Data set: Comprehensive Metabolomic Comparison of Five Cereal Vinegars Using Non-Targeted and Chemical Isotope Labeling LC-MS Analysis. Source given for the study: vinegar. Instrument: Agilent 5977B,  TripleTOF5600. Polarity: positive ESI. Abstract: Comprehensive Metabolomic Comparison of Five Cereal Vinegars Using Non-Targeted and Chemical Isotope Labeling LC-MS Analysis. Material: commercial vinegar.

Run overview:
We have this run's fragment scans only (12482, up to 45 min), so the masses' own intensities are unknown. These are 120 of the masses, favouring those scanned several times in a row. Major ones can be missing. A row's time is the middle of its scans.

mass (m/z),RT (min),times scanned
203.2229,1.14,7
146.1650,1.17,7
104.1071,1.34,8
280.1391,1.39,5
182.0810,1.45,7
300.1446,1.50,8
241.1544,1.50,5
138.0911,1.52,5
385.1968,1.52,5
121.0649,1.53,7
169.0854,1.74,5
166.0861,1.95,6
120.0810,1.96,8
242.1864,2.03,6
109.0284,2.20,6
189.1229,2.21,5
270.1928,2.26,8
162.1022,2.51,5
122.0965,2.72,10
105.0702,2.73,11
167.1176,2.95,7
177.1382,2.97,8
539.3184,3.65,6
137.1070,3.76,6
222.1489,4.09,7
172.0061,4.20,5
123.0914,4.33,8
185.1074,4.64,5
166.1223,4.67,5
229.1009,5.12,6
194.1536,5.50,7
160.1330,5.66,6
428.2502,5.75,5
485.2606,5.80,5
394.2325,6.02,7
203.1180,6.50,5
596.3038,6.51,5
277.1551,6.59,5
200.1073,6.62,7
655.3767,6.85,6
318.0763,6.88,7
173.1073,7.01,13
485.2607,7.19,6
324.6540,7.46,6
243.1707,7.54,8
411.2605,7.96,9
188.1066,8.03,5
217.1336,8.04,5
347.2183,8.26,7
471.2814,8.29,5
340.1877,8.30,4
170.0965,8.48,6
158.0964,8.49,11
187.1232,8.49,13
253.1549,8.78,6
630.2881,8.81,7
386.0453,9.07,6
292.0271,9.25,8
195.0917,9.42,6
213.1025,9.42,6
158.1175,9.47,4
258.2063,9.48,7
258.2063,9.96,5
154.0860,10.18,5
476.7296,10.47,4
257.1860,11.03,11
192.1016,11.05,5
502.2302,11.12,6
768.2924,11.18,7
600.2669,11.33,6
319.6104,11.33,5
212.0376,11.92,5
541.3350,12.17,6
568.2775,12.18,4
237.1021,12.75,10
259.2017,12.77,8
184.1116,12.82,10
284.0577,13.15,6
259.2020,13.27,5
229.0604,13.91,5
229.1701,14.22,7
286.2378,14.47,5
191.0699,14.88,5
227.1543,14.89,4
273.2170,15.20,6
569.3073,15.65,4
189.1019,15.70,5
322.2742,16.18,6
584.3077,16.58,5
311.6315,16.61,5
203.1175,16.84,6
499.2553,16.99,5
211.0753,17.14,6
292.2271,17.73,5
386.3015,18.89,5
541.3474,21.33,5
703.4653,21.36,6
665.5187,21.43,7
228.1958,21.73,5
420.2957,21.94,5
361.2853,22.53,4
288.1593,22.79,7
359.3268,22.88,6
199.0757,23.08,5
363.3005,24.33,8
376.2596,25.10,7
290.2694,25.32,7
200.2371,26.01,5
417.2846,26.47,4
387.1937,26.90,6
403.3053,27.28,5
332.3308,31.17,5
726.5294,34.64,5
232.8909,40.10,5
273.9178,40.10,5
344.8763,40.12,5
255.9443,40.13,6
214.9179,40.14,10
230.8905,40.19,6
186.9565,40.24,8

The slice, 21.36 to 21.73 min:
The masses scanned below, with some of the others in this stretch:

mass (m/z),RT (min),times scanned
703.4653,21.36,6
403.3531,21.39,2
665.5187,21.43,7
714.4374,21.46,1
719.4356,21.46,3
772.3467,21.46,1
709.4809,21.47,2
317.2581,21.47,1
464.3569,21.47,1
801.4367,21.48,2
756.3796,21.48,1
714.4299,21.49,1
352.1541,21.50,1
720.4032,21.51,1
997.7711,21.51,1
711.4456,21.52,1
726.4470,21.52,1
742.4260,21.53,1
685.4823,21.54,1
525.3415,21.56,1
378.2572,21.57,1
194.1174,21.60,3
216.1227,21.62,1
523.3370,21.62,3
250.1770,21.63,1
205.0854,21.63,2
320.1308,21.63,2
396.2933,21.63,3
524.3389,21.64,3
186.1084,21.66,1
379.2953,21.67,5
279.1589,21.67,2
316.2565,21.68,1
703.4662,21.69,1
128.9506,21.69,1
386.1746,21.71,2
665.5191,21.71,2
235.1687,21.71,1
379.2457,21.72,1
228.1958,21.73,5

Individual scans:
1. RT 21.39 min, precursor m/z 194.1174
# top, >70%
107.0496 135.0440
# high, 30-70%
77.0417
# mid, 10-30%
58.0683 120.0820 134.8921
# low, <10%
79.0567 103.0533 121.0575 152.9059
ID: Ion formula probably C11H16NO2+. This spectrum alone may not be enough to confirm it. Estimated probability 0.73.
Fragment ions:
m/z 107.0496 C7H7O+
m/z 120.0820 C8H10N+
m/z 135.0440 C8H7O2+

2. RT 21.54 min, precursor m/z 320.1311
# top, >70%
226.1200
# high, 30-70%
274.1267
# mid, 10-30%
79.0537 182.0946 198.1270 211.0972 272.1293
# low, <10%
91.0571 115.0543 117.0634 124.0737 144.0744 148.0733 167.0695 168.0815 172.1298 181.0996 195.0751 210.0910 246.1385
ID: Losses from the precursor: CH2O2 to 274.1267, CH4S to 272.1293.

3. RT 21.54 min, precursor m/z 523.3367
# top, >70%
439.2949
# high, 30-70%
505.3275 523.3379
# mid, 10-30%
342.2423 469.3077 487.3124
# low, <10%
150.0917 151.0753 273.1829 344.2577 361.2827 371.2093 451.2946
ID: Candidate ion formulas, none certain: C26H48N2NaO7+, score 0.30. Losses from the precursor: H2O to 505.3275, 3 H2O to 469.3077.

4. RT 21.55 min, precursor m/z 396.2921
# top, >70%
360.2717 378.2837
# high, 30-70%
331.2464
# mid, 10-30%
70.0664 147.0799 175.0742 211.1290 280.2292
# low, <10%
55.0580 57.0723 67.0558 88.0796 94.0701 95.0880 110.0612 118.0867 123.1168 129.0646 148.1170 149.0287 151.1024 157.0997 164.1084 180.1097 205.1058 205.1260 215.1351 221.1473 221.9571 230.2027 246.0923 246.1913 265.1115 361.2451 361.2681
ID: Candidate ion formulas, none certain: C23H42NO2S+, score 0.24. Losses from the precursor: H2O to 378.2837, 2 H2O to 360.2717. Small ions: 123.1168 C9H15+, 110.0612 C6H8NO+, 70.0664 C4H8N+.

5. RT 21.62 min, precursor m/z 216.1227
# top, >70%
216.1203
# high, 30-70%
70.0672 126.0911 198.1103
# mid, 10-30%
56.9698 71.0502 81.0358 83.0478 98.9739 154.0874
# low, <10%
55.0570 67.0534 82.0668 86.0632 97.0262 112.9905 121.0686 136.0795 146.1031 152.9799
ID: Small ions: 154.0874 C8H12NO2+, 71.0502 C4H7O+.

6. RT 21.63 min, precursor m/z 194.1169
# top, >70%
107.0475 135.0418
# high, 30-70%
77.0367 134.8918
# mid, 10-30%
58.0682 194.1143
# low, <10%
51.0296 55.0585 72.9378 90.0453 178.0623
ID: Ion formula C11H16NO2+; adduct and structure open. A better scan would help confirm this. Some main peaks are unassigned, so the spectrum may be mixed.

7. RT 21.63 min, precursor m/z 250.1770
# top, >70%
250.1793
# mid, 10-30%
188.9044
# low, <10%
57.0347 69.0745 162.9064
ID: Ion formula C13H25NNaO2+; adduct and structure open. Another ion of the same compound would help confirm this.

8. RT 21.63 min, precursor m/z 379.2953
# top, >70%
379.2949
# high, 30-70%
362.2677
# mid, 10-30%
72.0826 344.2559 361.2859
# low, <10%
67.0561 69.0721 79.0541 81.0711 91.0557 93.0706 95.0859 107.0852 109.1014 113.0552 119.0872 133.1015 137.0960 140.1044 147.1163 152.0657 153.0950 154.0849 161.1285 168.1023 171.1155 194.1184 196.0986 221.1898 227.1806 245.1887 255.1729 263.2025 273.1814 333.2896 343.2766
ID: Likely formula C22H38N2O3 ([M+H]+, ion C22H39N2O3+). Estimated probability 0.80.
Fragment ions:
m/z 79.0541 C6H7+
m/z 81.0711 C6H9+
m/z 93.0706 C7H9+
m/z 95.0859 C7H11+
m/z 107.0852 C8H11+
m/z 109.1014 C8H13+
m/z 133.1015 C10H13+
m/z 137.0960 C9H13O+
m/z 147.1163 C11H15+
m/z 161.1285 C7H17N2O2+
m/z 168.1023 C9H14NO2+
m/z 194.1184 C11H16NO2+
m/z 196.0986 C10H14NO3+
m/z 221.1898 C15H25O+
m/z 255.1729 C13H23N2O3+
m/z 263.2025 C17H27O2+
m/z 333.2896 C21H37N2O+
m/z 343.2766 C22H35N2O+
m/z 361.2859 C22H37N2O2+
m/z 362.2677 C22H36NO3+
m/z 379.2949 precursor

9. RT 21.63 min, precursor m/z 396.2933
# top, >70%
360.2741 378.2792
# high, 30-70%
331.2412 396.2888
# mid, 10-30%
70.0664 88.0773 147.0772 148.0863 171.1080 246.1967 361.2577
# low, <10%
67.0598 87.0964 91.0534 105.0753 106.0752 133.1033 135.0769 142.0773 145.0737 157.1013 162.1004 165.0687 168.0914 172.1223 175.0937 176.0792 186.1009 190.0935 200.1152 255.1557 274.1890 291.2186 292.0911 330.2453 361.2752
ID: Ion formula probably C22H39N2O4+. The selected precursor is its M+1 isotope peak.

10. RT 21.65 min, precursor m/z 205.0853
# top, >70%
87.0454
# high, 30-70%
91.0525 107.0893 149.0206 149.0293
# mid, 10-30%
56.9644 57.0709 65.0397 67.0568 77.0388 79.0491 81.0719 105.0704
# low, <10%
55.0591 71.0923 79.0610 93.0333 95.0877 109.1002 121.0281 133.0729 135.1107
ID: Ion formula C12H13O3+; adduct and structure open. A better scan would help confirm this. Some main peaks are unassigned, so the spectrum may be mixed.

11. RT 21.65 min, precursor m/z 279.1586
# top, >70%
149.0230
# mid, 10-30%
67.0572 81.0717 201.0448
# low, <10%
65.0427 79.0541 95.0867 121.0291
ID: [M+H]+ of C16H22O4. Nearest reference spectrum Dibutyl phthalate, CCCCOC(=O)c1ccccc1C(=O)OCCCC; the fit is partial, so an isomer is as likely. Class: Benzenoids / Benzene and substituted derivatives.
Fragment ions:
m/z 79.0541 C6H7+
m/z 95.0867 C7H11+
m/z 121.0291 C7H5O2+
m/z 149.0230 C8H5O3+

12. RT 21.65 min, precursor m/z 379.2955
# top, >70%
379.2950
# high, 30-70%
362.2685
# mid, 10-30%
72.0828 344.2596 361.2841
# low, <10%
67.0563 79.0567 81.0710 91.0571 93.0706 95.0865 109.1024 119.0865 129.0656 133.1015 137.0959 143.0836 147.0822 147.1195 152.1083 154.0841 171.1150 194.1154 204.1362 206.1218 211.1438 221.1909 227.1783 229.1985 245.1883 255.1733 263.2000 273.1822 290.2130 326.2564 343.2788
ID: Ion formula probably C22H39N2O3+. A better scan would help confirm this. Estimated probability 0.79.
Fragment ions:
m/z 81.0710 C6H9+
m/z 93.0706 C7H9+
m/z 95.0865 C7H11+
m/z 109.1024 C8H13+
m/z 119.0865 C9H11+
m/z 129.0656 C5H9N2O2+
m/z 133.1015 C10H13+
m/z 137.0959 C9H13O+
m/z 152.1083 C9H14NO+
m/z 211.1438 C11H19N2O2+
m/z 221.1909 C15H25O+
m/z 245.1883 C12H25N2O3+
m/z 263.2000 C17H27O2+
m/z 290.2130 C18H28NO2+
m/z 344.2596 C22H34NO2+
m/z 361.2841 C22H37N2O2+
m/z 362.2685 C22H36NO3+
m/z 379.2950 precursor

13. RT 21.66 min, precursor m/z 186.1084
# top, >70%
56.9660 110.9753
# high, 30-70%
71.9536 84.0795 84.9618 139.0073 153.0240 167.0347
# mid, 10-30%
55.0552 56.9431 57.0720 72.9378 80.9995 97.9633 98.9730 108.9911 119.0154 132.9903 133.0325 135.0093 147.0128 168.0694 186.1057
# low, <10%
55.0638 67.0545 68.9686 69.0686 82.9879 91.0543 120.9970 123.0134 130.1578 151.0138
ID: Small ions: 55.0552 C4H7+.

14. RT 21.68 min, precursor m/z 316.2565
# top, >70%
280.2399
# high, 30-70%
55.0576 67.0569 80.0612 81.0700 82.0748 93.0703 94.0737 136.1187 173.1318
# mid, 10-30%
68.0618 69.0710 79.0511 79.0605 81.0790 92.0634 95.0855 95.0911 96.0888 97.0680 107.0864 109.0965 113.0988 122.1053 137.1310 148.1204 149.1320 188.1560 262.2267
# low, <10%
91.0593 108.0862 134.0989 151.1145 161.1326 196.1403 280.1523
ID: Ion formula C18H35O4+; adduct and structure open. The selected precursor is its M+1 isotope peak.

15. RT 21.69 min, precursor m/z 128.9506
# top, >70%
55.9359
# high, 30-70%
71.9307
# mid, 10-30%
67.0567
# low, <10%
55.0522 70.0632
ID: Ion formula probably C2H3Cl2O2+. Some main peaks are unassigned, so the spectrum may be mixed.

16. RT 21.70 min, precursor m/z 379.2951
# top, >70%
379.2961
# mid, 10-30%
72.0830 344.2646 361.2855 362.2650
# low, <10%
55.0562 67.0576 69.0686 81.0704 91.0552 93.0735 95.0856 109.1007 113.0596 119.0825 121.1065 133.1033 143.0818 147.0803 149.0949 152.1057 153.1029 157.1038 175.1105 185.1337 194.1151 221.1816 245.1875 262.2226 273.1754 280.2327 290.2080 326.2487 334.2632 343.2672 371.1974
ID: Ion formula probably C22H39N2O3+.

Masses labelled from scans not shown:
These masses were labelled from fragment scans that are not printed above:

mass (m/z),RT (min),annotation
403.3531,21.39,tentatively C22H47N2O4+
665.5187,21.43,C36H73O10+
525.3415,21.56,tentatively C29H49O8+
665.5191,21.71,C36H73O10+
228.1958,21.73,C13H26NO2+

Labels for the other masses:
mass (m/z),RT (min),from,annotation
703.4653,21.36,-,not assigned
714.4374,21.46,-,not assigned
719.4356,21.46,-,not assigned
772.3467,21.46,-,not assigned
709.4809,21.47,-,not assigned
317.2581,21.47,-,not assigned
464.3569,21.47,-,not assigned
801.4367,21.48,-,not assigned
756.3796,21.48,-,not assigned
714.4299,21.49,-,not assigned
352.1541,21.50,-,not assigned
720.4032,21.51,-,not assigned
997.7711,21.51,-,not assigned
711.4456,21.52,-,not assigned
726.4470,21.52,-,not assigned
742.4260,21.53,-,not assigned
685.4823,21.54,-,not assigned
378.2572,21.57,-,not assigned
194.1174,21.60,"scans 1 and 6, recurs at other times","tentatively C11H16NO2+ (perhaps background, or a peak's tail)"
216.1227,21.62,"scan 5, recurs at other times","not assigned (perhaps background, or a peak's tail)"
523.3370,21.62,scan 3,not assigned
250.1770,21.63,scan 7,probably C13H25NNaO2+
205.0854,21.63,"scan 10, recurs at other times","probably C12H13O3+ (the spectrum may be mixed) (perhaps background, or a peak's tail)"
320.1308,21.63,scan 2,not assigned
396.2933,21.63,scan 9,perhaps an isotope peak of C22H39N2O4+
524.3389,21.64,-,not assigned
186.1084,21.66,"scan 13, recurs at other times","not assigned (perhaps background, or a peak's tail)"
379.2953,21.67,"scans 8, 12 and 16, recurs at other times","probably C22H38N2O3 [M+H]+ (perhaps background, or a peak's tail)"
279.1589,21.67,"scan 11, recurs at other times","tentatively Dibutyl phthalate or an isomer, C16H22O4 [M+H]+, usually a lab contaminant (perhaps background, or a peak's tail)"
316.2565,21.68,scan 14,perhaps an isotope peak of C18H35O4+
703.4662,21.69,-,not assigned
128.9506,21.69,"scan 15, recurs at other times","tentatively C2H3Cl2O2+ (the spectrum may be mixed) (perhaps background, or a peak's tail)"
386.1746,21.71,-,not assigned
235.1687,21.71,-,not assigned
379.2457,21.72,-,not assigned